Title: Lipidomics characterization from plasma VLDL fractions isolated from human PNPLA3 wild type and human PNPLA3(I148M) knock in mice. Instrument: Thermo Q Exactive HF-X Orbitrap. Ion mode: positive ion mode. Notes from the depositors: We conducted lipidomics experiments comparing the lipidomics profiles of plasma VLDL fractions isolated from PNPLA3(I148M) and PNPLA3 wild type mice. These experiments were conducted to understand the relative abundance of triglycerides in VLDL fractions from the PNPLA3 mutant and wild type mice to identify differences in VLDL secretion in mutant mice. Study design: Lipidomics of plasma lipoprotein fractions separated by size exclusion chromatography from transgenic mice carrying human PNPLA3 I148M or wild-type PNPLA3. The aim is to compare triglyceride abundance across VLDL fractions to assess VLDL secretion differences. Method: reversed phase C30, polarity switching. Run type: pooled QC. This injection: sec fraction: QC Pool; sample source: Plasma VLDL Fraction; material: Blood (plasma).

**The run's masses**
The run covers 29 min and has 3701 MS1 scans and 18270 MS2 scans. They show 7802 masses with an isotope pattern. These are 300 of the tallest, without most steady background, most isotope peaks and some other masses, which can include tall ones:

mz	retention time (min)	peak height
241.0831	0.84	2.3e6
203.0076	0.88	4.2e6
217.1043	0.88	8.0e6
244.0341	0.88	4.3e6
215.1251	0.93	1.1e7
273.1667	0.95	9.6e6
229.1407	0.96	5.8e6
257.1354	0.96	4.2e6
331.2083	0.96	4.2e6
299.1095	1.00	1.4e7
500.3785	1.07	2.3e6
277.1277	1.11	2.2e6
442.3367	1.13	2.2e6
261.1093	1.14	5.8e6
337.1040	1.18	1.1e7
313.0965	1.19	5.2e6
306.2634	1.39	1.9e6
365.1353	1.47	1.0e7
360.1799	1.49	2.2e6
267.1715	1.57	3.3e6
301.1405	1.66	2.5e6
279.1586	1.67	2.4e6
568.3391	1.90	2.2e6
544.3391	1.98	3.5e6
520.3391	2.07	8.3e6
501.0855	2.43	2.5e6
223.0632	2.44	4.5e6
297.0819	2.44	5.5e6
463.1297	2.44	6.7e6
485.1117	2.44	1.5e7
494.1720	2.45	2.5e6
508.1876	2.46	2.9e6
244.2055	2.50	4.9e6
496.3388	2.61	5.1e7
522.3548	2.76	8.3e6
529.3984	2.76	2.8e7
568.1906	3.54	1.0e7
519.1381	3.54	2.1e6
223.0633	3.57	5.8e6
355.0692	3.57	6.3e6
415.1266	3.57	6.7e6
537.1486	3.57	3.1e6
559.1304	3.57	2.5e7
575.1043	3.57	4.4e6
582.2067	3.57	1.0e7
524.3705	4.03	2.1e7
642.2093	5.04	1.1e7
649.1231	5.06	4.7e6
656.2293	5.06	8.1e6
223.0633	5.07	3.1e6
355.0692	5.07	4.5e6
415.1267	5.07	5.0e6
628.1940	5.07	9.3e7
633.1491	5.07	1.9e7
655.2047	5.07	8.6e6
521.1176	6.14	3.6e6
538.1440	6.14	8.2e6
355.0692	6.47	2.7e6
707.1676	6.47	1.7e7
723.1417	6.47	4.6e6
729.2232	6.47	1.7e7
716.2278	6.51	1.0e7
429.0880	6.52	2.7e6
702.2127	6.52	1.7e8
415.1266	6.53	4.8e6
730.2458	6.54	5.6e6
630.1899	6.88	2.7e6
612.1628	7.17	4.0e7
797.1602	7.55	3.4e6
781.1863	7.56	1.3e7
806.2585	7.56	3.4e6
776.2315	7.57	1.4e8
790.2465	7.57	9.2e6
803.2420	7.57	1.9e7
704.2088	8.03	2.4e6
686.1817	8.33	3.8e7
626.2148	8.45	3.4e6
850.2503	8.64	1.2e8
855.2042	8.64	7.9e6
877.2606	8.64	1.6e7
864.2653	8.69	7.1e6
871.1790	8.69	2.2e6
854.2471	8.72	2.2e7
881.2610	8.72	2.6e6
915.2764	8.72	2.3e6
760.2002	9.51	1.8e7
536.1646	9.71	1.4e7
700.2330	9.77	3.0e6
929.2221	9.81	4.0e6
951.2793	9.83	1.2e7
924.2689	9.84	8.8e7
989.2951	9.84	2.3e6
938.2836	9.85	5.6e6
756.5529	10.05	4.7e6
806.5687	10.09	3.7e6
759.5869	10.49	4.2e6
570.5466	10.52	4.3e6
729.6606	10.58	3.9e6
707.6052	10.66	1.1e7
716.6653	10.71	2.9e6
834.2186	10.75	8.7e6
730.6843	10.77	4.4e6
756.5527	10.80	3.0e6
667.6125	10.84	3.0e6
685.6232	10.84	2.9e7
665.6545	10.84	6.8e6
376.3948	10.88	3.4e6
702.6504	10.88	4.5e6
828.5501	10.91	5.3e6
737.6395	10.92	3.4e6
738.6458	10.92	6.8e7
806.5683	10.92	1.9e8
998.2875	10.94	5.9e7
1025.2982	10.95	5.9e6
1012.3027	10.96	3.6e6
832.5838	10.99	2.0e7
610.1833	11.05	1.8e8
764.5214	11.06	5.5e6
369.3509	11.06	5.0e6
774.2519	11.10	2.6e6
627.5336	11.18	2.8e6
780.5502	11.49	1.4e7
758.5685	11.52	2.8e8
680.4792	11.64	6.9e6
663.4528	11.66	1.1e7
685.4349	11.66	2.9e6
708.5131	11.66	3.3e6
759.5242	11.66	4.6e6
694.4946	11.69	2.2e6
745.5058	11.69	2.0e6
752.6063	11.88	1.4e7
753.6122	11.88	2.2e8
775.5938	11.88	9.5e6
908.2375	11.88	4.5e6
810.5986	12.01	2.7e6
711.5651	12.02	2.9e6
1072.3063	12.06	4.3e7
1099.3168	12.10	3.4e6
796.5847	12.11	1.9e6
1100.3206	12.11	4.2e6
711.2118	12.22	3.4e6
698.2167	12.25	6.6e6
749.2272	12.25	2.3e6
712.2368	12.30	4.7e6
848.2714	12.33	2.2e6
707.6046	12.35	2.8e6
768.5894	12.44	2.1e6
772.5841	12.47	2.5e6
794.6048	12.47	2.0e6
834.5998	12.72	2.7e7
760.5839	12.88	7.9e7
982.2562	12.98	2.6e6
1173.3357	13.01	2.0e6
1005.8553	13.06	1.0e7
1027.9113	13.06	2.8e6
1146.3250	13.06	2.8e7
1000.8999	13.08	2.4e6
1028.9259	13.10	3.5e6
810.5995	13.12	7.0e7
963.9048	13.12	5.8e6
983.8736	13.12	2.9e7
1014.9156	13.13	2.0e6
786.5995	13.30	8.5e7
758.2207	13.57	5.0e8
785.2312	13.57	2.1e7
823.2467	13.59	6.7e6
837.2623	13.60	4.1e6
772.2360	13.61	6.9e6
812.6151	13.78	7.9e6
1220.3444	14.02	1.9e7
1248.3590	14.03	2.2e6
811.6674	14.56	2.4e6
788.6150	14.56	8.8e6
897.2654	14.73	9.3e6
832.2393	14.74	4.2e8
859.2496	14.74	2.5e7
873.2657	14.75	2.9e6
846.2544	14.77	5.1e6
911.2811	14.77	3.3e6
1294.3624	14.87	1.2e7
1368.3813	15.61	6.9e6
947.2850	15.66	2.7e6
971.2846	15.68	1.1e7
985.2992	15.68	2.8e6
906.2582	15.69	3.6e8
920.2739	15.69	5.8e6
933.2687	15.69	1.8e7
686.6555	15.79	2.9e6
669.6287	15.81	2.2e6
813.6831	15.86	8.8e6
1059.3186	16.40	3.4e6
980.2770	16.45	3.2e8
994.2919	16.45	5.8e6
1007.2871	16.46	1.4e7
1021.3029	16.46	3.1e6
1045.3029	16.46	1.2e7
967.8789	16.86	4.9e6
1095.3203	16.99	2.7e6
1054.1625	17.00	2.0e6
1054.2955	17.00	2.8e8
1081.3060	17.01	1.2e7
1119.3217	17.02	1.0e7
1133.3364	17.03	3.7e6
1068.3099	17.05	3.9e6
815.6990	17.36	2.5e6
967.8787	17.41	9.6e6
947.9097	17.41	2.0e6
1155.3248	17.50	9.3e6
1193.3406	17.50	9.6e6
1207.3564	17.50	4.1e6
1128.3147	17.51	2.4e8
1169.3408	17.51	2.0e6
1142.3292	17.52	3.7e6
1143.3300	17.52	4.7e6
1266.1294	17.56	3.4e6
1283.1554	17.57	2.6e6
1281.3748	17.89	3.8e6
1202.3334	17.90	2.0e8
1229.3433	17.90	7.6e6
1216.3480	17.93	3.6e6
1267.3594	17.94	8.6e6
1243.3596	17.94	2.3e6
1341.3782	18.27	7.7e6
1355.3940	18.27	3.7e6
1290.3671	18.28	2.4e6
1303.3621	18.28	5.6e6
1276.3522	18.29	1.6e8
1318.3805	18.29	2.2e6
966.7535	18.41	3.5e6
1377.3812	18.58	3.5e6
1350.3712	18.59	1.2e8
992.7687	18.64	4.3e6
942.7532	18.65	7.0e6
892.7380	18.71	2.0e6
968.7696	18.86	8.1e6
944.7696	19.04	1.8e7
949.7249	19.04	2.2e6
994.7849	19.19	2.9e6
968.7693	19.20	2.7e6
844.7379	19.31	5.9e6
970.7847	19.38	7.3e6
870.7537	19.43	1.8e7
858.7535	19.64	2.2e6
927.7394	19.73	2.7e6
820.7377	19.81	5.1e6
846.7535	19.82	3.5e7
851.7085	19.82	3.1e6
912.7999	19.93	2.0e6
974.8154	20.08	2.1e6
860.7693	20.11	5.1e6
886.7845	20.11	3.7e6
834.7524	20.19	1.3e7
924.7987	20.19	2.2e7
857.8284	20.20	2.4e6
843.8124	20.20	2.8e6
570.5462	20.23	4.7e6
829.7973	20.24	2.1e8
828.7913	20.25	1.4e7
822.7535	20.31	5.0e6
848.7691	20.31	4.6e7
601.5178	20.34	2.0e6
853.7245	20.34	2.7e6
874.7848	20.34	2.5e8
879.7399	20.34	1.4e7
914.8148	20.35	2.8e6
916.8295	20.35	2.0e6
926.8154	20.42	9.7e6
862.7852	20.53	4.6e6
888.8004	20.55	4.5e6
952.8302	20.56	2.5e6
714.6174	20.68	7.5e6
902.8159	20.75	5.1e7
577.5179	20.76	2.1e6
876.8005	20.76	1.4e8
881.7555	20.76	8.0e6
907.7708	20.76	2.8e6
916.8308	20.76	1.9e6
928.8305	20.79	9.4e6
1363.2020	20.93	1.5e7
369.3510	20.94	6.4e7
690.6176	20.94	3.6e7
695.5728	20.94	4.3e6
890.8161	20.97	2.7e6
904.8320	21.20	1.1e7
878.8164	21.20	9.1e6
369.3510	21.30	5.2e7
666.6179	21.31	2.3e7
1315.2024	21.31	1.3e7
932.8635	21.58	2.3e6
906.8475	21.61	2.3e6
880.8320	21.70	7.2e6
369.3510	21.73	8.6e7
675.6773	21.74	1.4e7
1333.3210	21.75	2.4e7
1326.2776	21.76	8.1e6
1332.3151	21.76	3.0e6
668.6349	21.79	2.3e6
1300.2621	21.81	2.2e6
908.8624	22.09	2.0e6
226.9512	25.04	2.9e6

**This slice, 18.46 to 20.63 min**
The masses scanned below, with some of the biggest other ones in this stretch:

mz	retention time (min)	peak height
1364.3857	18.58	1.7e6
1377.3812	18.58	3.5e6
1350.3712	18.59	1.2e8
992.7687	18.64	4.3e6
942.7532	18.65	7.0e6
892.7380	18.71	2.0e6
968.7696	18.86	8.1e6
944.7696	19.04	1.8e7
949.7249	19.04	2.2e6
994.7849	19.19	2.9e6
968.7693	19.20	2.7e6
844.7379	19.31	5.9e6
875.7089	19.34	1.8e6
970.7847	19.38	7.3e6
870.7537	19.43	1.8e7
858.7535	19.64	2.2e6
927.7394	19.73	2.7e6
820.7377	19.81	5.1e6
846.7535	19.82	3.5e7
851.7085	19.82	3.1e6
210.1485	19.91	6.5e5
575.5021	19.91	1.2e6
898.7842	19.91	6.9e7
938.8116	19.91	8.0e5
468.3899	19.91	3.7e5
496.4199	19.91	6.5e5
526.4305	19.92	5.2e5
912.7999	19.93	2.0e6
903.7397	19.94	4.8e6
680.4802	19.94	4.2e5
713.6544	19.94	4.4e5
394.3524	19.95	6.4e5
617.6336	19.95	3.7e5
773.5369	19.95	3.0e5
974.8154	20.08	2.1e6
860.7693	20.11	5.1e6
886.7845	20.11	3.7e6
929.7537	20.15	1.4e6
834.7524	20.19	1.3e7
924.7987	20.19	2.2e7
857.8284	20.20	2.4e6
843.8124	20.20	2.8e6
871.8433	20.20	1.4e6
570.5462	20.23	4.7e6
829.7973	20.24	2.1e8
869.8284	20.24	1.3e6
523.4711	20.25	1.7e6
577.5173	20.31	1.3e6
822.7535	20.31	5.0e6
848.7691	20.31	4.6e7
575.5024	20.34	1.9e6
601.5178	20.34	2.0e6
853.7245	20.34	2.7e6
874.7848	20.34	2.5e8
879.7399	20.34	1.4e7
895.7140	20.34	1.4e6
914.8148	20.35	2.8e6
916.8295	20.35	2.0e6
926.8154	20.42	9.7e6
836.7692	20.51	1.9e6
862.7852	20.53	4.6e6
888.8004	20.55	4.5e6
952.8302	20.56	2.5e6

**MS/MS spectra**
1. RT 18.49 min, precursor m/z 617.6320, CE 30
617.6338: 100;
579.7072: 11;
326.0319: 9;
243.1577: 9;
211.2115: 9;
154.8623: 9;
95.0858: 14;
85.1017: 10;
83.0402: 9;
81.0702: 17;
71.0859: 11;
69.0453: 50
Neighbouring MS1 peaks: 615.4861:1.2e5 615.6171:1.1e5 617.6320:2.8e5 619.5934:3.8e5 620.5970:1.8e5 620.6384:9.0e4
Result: Formula candidates: C41H81N2O+ 0.18. Fragments with one fitting formula: 95.0858 C7H11+, 85.1017 C6H13+, 81.0702 C6H9+, 71.0859 C5H11+, 69.0453 C3H5N2+.

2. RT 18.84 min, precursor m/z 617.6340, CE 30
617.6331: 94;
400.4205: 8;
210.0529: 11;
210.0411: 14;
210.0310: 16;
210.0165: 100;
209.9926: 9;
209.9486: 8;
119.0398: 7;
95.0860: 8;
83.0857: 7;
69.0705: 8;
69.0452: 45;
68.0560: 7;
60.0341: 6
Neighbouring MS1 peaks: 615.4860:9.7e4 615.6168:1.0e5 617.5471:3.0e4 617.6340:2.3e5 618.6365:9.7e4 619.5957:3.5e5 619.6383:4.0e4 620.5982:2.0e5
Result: Fragments with one fitting formula: 95.0860 C7H11+, 83.0857 C6H11+, 69.0452 C3H5N2+.

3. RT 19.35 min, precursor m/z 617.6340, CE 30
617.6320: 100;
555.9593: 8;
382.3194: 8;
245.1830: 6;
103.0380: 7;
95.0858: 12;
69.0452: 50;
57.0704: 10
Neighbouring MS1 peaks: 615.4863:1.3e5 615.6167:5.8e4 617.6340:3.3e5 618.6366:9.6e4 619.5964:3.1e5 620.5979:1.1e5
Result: Formula candidates: C41H81N2O+ 0.44. Fragments with one fitting formula: 95.0858 C7H11+, 69.0452 C3H5N2+, 57.0704 C4H9+.

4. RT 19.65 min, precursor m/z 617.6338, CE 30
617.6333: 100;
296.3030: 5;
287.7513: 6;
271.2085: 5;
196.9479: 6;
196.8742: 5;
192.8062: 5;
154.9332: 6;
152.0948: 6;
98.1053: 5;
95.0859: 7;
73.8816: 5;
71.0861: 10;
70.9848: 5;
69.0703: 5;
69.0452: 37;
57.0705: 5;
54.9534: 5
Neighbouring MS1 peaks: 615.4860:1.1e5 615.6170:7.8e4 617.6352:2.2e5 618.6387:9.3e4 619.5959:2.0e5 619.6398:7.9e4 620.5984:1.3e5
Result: Formula candidates: C41H81N2O+ 0.36. Fragments with one fitting formula: 95.0859 C7H11+, 71.0861 C5H11+, 69.0703 C5H9+, 69.0452 C3H5N2+.

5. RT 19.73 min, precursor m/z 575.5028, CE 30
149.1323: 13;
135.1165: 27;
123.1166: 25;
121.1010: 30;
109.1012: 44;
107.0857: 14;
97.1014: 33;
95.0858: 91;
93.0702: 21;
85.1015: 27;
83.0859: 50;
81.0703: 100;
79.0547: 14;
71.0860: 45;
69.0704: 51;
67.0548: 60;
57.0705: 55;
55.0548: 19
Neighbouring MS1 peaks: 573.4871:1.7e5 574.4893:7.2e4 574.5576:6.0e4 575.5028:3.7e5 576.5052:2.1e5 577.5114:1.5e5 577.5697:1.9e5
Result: Composition C37H67O4+; not identified further. Class: Glycerolipids.
Assigned peaks: m/z 149.1323 C11H17+; m/z 135.1165 C10H15+; m/z 123.1166 C9H15+; m/z 121.1010 C9H13+; m/z 109.1012 C8H13+; m/z 107.0857 C8H11+; m/z 97.1014 C7H13+; m/z 95.0858 C7H11+; m/z 93.0702 C7H9+; m/z 85.1015 C6H13+; m/z 83.0859 C6H11+; m/z 81.0703 C6H9+; m/z 79.0547 C6H7+; m/z 71.0860 C5H11+; m/z 69.0704 C5H9+; m/z 67.0548 C5H7+; m/z 57.0705 C4H9+; m/z 55.0548 C4H7+

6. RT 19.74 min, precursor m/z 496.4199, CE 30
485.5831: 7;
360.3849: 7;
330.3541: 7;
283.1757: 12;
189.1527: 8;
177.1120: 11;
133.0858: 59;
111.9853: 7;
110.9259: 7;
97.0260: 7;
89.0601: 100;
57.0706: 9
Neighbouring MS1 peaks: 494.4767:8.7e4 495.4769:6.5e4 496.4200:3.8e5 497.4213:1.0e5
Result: Ion C26H58NO7+, likely [M+NH4]+ of C26H54O7; structure open.
Assigned peaks: m/z 283.1757 C12H27O7+; m/z 57.0706 C4H9+

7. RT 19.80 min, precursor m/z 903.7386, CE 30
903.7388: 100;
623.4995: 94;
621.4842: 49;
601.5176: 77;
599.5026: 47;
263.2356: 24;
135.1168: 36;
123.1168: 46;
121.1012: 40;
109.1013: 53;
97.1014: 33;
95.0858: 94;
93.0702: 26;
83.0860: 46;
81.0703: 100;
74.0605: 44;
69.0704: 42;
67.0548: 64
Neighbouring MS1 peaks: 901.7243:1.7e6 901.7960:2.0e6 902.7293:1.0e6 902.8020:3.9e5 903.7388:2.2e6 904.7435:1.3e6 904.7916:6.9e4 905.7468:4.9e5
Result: Ion C57H100NaO6+, likely [M+Na]+ of C57H100O6; structure open. Class: Glycerolipids.
Assigned peaks: m/z 903.7388 precursor; m/z 621.4842 C39H66NaO4+; m/z 601.5176 C37H70NaO4+; m/z 263.2356 C16H32NaO+; m/z 135.1168 C10H15+; m/z 123.1168 C9H15+; m/z 121.1012 C9H13+; m/z 109.1013 C8H13+; m/z 97.1014 C7H13+; m/z 95.0858 C7H11+; m/z 93.0702 C7H9+; m/z 83.0860 C6H11+; m/z 81.0703 C6H9+; m/z 69.0704 C5H9+; m/z 67.0548 C5H7+

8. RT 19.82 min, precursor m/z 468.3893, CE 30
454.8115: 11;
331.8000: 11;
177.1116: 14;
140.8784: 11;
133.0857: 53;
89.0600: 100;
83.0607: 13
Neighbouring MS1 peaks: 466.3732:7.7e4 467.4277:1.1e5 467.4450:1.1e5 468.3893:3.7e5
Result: Ion C24H54NO7+, likely [M+NH4]+ of C24H50O7; structure open. Class: Organooxygen compounds.
Candidates for C24H50O7 [M+NH4]+, with the chance of each: Hexaethylene glycol monododecyl ether, CCCCCCCCCCCCOCCOCCOCCOCCOCCOCCO: 31%; other: 69%

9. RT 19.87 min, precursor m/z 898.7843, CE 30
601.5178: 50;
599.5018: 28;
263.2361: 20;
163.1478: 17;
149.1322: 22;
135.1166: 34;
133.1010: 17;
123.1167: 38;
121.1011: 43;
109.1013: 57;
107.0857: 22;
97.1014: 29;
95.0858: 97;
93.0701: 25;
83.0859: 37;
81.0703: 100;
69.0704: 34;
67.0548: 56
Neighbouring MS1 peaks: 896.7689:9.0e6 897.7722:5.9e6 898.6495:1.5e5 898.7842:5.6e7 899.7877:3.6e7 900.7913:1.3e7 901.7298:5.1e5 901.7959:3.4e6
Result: Comes out with scan 7, and the two masses fit one molecule, C57H100O6, as [M+Na]+ there and [M+NH4]+ here. triacylglycerol; TG 54:5; C57H100O6; [M+NH4]+.
Assigned peaks: m/z 601.5178 C39H69O4+; m/z 163.1478 C12H19+; m/z 149.1322 C11H17+; m/z 135.1166 C10H15+; m/z 133.1010 C10H13+; m/z 123.1167 C9H15+; m/z 121.1011 C9H13+; m/z 109.1013 C8H13+; m/z 107.0857 C8H11+; m/z 97.1014 C7H13+; m/z 95.0858 C7H11+; m/z 93.0701 C7H9+; m/z 83.0859 C6H11+; m/z 81.0703 C6H9+; m/z 69.0704 C5H9+; m/z 67.0548 C5H7+

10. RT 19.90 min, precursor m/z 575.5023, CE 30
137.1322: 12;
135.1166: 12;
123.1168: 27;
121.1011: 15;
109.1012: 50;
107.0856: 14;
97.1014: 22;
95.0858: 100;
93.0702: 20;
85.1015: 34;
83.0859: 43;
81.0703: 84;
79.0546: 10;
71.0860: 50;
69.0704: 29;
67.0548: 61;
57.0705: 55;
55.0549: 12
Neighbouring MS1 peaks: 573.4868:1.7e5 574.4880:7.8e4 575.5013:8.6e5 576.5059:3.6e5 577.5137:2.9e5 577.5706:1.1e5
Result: Composition C37H67O4+; not identified further. Class: Glycerolipids.
Assigned peaks: m/z 137.1322 C10H17+; m/z 135.1166 C10H15+; m/z 123.1168 C9H15+; m/z 121.1011 C9H13+; m/z 109.1012 C8H13+; m/z 107.0856 C8H11+; m/z 97.1014 C7H13+; m/z 95.0858 C7H11+; m/z 93.0702 C7H9+; m/z 85.1015 C6H13+; m/z 83.0859 C6H11+; m/z 81.0703 C6H9+; m/z 79.0546 C6H7+; m/z 71.0860 C5H11+; m/z 69.0704 C5H9+; m/z 67.0548 C5H7+; m/z 57.0705 C4H9+; m/z 55.0549 C4H7+

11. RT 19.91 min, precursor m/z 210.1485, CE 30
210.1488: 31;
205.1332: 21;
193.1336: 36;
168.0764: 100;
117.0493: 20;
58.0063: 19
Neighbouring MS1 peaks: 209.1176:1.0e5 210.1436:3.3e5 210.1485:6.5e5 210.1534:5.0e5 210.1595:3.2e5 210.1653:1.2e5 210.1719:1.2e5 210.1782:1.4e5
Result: Best ion formula, uncertain: C12H20NO2+. The spectrum may be mixed.

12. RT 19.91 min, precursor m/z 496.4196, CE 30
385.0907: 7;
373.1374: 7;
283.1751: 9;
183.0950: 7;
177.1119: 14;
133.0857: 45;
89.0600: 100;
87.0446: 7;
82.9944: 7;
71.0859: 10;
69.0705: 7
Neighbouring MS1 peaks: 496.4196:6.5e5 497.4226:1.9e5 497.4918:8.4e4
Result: Ion C26H58NO7+, likely [M+NH4]+ of C26H54O7; structure open.
Assigned peaks: m/z 283.1751 C12H27O7+; m/z 87.0446 C4H7O2+; m/z 71.0859 C5H11+; m/z 69.0705 C5H9+

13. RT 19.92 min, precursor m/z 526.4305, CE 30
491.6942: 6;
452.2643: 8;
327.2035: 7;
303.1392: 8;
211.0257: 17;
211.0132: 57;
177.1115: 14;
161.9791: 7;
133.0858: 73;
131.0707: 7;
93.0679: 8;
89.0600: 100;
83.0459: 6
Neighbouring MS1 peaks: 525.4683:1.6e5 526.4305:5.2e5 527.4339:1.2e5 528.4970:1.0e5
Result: Ion C27H60NO8+, likely [M+NH4]+ of C27H56O8; structure open. Class: Organooxygen compounds.
Candidates for C27H56O8 [M+NH4]+, with the chance of each: CCCCCCCCCCCCCOCCOCCOCCOCCOCCOCCOCCO: 19%; CCCCCCCCCCCC(C)OCCOCCOCCOCCOCCOCCOCCO (in silico): 10%; other: 71%
Assigned peaks: m/z 131.0707 C6H11O3+

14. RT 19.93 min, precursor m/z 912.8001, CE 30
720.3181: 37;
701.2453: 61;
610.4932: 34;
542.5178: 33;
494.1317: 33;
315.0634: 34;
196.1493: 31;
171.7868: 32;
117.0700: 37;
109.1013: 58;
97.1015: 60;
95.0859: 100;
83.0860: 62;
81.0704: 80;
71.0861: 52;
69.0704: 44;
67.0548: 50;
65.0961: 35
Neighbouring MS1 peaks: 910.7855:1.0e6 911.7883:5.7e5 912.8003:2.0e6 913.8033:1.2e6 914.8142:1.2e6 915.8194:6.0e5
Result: Best ion formula, uncertain: C58H106NO6+.
Assigned peaks: m/z 117.0700 C9H9+; m/z 109.1013 C8H13+; m/z 97.1015 C7H13+; m/z 95.0859 C7H11+; m/z 83.0860 C6H11+; m/z 81.0704 C6H9+; m/z 71.0861 C5H11+; m/z 69.0704 C5H9+; m/z 67.0548 C5H7+

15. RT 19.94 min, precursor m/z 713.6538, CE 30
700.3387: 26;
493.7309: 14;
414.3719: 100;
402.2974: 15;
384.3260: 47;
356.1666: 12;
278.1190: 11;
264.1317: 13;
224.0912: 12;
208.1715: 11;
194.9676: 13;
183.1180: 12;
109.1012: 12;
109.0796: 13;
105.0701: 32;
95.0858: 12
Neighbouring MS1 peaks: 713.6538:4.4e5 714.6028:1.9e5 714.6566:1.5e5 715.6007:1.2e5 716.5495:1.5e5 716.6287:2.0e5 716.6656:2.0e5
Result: Fragments with one fitting formula: 109.1012 C8H13+, 105.0701 C8H9+, 95.0858 C7H11+.

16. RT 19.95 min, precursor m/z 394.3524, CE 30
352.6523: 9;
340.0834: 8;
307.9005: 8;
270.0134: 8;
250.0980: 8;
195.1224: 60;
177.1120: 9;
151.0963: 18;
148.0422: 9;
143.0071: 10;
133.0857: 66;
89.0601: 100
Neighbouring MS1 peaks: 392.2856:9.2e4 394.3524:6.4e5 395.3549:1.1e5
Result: Ion C21H48NO5+, likely [M+NH4]+ of C21H44O5; structure open. Class: Organooxygen compounds.
Candidates for C21H44O5 [M+NH4]+, with the chance of each: 2-[2-[2-(2-tridecoxyethoxy)ethoxy]ethoxy]ethanol, CCCCCCCCCCCCCOCCOCCOCCOCCO: 9%; 2-[2-[2-(2-tridecan-7-yloxyethoxy)ethoxy]ethoxy]ethanol, CCCCCCC(CCCCCC)OCCOCCOCCOCCO: 6%; CCCCCCCCCCCC(C)OCCOCCOCCOCCO (in silico): 4%; other: 81%
Assigned peaks: m/z 195.1224 C8H19O5+ (C13H29N lost); m/z 151.0963 C6H15O4+

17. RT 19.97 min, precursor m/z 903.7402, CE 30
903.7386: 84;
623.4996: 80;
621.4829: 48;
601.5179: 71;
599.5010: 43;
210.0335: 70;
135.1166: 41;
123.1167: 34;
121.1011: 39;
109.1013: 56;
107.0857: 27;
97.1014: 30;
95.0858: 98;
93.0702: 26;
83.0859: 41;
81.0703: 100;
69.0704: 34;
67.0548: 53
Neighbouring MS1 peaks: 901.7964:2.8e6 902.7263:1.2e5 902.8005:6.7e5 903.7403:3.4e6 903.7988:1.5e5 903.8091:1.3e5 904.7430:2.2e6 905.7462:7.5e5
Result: Comes out with scan 9, and together they fit one molecule, C57H100O6, as [M+NH4]+ there and [M+Na]+ here. The ion is then C57H100NaO6+.
Assigned peaks: m/z 903.7386 precursor; m/z 599.5010 C37H68NaO4+; m/z 135.1166 C10H15+; m/z 123.1167 C9H15+; m/z 121.1011 C9H13+; m/z 109.1013 C8H13+; m/z 107.0857 C8H11+; m/z 97.1014 C7H13+; m/z 95.0858 C7H11+; m/z 93.0702 C7H9+; m/z 83.0859 C6H11+; m/z 81.0703 C6H9+; m/z 69.0704 C5H9+; m/z 67.0548 C5H7+

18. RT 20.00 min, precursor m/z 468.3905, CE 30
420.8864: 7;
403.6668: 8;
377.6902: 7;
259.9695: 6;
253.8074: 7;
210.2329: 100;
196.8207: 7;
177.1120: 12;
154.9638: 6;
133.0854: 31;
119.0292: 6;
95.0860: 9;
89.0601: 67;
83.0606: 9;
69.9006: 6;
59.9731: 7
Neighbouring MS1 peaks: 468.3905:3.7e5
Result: Best ion formula, uncertain: C24H54NO7+. A better scan would help confirm this.
Candidates for C24H50O7 [M+NH4]+, with the chance of each: Hexaethylene glycol monododecyl ether, CCCCCCCCCCCCOCCOCCOCCOCCOCCOCCO: 33%; other: 67%
Assigned peaks: m/z 95.0860 C7H11+

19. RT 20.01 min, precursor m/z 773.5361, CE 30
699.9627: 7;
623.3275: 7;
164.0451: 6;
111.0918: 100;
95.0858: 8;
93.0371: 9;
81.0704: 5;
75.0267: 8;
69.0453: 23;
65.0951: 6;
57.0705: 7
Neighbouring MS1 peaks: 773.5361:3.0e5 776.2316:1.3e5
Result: Fragments with one fitting formula: 164.0451 C7H6N3O2+, 111.0918 C6H11N2+, 95.0858 C7H11+, 81.0704 C6H9+.

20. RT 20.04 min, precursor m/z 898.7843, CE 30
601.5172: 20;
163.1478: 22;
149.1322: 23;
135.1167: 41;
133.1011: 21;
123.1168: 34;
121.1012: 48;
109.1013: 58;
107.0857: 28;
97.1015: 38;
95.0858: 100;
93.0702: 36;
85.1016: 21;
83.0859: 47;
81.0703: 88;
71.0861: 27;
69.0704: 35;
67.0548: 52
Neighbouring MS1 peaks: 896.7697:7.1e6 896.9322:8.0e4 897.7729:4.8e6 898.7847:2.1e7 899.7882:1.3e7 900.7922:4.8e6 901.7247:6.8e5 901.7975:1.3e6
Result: This mass peaks at the same time as that of scan 7, and together they fit one molecule, C57H100O6, as [M+Na]+ there and [M+NH4]+ here. [M+NH4]+ of TG 54:5, C57H100O6 (rule-based lipid annotation).
Assigned peaks: m/z 163.1478 C12H19+; m/z 149.1322 C11H17+; m/z 135.1167 C10H15+; m/z 133.1011 C10H13+; m/z 123.1168 C9H15+; m/z 121.1012 C9H13+; m/z 109.1013 C8H13+; m/z 107.0857 C8H11+; m/z 97.1015 C7H13+; m/z 95.0858 C7H11+; m/z 93.0702 C7H9+; m/z 85.1016 C6H13+; m/z 83.0859 C6H11+; m/z 81.0703 C6H9+; m/z 71.0861 C5H11+; m/z 69.0704 C5H9+; m/z 67.0548 C5H7+

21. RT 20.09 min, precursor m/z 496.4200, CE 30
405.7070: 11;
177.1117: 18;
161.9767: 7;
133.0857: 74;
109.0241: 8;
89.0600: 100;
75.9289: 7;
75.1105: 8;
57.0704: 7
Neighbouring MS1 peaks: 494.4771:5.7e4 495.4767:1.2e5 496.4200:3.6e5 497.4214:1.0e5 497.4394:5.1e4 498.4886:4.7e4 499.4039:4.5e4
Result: [M+NH4]+ of C26H54O7; a weak lead is 3,6,9,12,15,18-Hexaoxadotriacontan-1-ol, CCCCCCCCCCCCCCOCCOCCOCCOCCOCCOCCO or something close to it. Class: Organooxygen compounds.
Candidates for C26H54O7 [M+NH4]+, with the chance of each: 3,6,9,12,15,18-Hexaoxadotriacontan-1-ol, CCCCCCCCCCCCCCOCCOCCOCCOCCOCCOCCO: 28%; other: 72%
Assigned peaks: m/z 57.0704 C4H9+

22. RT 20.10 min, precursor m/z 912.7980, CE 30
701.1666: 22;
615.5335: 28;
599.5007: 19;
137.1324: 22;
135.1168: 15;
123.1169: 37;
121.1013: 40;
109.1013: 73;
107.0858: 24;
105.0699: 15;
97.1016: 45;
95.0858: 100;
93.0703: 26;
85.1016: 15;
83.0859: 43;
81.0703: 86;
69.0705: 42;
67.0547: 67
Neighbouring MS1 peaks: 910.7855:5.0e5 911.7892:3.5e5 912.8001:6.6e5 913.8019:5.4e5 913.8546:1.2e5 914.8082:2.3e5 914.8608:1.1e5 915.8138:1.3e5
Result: [M+NH4]+ of TG 55:5, C58H102O6 (rule-based lipid annotation).
Assigned peaks: m/z 615.5335 C40H71O4+; m/z 137.1324 C10H17+; m/z 135.1168 C10H15+; m/z 123.1169 C9H15+; m/z 121.1013 C9H13+; m/z 109.1013 C8H13+; m/z 107.0858 C8H11+; m/z 105.0699 C8H9+; m/z 97.1016 C7H13+; m/z 95.0858 C7H11+; m/z 93.0703 C7H9+; m/z 85.1016 C6H13+; m/z 83.0859 C6H11+; m/z 81.0703 C6H9+; m/z 69.0705 C5H9+; m/z 67.0547 C5H7+

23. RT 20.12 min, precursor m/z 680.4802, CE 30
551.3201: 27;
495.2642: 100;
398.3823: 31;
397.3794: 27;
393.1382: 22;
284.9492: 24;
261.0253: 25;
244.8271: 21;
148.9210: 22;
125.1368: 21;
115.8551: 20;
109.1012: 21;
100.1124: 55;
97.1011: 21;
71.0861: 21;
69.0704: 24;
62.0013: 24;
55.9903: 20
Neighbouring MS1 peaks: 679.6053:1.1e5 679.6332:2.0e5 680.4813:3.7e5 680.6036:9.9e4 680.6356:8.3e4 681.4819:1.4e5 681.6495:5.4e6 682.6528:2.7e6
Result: Best ion formula, uncertain: C42H67NO4P+. Another ion of the same compound would help confirm this.

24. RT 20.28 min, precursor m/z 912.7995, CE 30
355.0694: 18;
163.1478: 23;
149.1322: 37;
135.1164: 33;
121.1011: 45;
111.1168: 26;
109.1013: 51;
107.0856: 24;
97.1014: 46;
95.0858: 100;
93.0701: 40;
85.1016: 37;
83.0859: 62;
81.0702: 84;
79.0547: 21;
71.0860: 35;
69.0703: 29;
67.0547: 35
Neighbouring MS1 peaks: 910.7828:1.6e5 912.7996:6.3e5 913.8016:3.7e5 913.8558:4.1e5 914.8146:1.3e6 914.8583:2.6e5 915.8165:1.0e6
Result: Best ion formula, uncertain: C58H106NO6+.
Assigned peaks: m/z 163.1478 C12H19+; m/z 149.1322 C11H17+; m/z 135.1164 C10H15+; m/z 121.1011 C9H13+; m/z 111.1168 C8H15+; m/z 109.1013 C8H13+; m/z 107.0856 C8H11+; m/z 97.1014 C7H13+; m/z 95.0858 C7H11+; m/z 93.0701 C7H9+; m/z 85.1016 C6H13+; m/z 83.0859 C6H11+; m/z 81.0702 C6H9+; m/z 79.0547 C6H7+; m/z 71.0860 C5H11+; m/z 69.0703 C5H9+; m/z 67.0547 C5H7+

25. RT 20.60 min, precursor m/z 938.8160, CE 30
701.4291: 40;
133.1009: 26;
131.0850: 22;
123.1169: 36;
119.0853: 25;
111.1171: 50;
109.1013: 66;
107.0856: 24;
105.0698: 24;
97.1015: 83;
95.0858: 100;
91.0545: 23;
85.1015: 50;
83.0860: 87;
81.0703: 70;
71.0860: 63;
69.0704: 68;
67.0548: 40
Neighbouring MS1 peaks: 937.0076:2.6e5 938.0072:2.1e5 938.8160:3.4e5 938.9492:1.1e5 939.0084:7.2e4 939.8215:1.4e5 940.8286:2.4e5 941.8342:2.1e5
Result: Fragments with one fitting formula: 133.1009 C10H13+, 123.1169 C9H15+, 119.0853 C9H11+, 111.1171 C8H15+, 109.1013 C8H13+, 107.0856 C8H11+, 105.0698 C8H9+, 97.1015 C7H13+, 95.0858 C7H11+, 91.0545 C7H7+, 85.1015 C6H13+, 83.0860 C6H11+, 81.0703 C6H9+, 71.0860 C5H11+, 69.0704 C5H9+, 67.0548 C5H7+.

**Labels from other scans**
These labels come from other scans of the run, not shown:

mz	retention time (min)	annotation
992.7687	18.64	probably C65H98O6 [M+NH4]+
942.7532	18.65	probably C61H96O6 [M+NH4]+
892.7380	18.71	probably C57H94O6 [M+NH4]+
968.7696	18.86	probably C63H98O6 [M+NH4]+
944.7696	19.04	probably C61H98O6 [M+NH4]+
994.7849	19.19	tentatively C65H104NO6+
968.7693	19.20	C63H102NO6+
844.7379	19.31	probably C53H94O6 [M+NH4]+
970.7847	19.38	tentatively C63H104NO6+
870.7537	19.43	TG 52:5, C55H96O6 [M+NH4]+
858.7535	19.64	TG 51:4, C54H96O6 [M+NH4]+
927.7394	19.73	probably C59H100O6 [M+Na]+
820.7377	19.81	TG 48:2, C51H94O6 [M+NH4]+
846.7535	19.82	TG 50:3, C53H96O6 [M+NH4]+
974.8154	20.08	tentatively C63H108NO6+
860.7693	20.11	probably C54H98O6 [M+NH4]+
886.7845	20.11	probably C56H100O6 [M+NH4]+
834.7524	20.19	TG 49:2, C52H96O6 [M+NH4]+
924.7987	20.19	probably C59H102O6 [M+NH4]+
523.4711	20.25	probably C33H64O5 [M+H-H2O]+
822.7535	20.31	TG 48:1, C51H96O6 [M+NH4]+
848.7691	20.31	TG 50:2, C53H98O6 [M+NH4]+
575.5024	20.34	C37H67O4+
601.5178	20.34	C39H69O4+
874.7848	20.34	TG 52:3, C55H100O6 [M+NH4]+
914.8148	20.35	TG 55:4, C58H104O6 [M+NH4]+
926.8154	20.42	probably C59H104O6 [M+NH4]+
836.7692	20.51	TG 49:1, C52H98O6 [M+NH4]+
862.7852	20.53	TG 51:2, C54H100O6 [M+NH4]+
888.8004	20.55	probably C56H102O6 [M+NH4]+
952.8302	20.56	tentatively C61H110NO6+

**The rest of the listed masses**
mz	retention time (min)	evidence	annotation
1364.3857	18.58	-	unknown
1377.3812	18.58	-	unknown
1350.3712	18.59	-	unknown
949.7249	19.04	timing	probably [M+Na]+ of the molecule that gives 944.7696 (C61H98O6)
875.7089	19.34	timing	probably [M+Na]+ of the molecule that gives 870.7537 (TG 52:5)
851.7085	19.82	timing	probably [M+Na]+ of the molecule that gives 846.7535 (TG 50:3)
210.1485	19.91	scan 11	tentatively C12H20NO2+ (the spectrum may be mixed)
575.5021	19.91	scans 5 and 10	C37H67O4+
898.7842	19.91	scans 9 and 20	TG 54:5, C57H100O6 [M+NH4]+
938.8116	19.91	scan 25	unknown
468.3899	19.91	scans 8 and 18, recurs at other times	probably C24H50O7 [M+NH4]+ (perhaps background, or a peak's tail)
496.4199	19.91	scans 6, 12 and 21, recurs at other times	tentatively 3,6,9,12,15,18-Hexaoxadotriacontan-1-ol or an isomer, C26H54O7 [M+NH4]+, usually a lab contaminant (perhaps background, or a peak's tail)
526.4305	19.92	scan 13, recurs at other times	probably C27H56O8 [M+NH4]+ (perhaps background, or a peak's tail)
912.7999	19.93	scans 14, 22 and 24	TG 55:5, C58H102O6 [M+NH4]+
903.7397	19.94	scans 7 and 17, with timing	probably [M+Na]+ of the molecule that gives 898.7842 (TG 54:5)
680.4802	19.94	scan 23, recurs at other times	tentatively C42H67NO4P+ (perhaps background, or a peak's tail)
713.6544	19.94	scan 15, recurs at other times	unknown (perhaps background, or a peak's tail)
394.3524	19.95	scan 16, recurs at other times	probably C21H44O5 [M+NH4]+ (perhaps background, or a peak's tail)
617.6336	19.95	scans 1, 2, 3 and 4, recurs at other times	unknown (perhaps background, or a peak's tail)
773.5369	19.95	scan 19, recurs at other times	unknown (perhaps background, or a peak's tail)
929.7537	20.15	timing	probably [M+Na]+ of the molecule that gives 924.7987 (C59H102O6)
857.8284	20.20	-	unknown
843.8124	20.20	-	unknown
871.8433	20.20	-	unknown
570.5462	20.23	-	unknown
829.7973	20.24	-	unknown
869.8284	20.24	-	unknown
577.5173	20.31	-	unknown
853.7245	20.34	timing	probably [M+Na]+ of the molecule that gives 848.7691 (TG 50:2)
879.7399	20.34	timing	probably [M+Na]+ of the molecule that gives 874.7848 (TG 52:3)
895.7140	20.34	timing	probably [M+K]+ of the molecule that gives 874.7848 (TG 52:3)
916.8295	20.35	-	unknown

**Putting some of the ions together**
- At 19.04 min, 2 masses probably come from one molecule, C61H98O6: 944.7696 [M+NH4]+ and 949.7249 [M+Na]+.
- At 19.43 min, 2 masses probably come from one molecule, TG 52:5 (C55H96O6): 870.7537 [M+NH4]+ and 875.7089 [M+Na]+.
- At 19.82 min, 2 masses probably come from one molecule, TG 50:3 (C53H96O6): 846.7535 [M+NH4]+ and 851.7085 [M+Na]+.
- At 19.91 min, 2 masses probably come from one molecule, TG 54:5 (C57H100O6): 898.7842 [M+NH4]+ and 903.7397 [M+Na]+.
- At 20.19 min, 2 masses probably come from one molecule, C59H102O6: 924.7987 [M+NH4]+ and 929.7537 [M+Na]+.
- At 20.31 min, 2 masses probably come from one molecule, TG 50:2 (C53H98O6): 848.7691 [M+NH4]+ and 853.7245 [M+Na]+.
- At 20.34 min, 3 masses probably come from one molecule, TG 52:3 (C55H100O6): 874.7848 [M+NH4]+, 879.7399 [M+Na]+ and 895.7140 [M+K]+.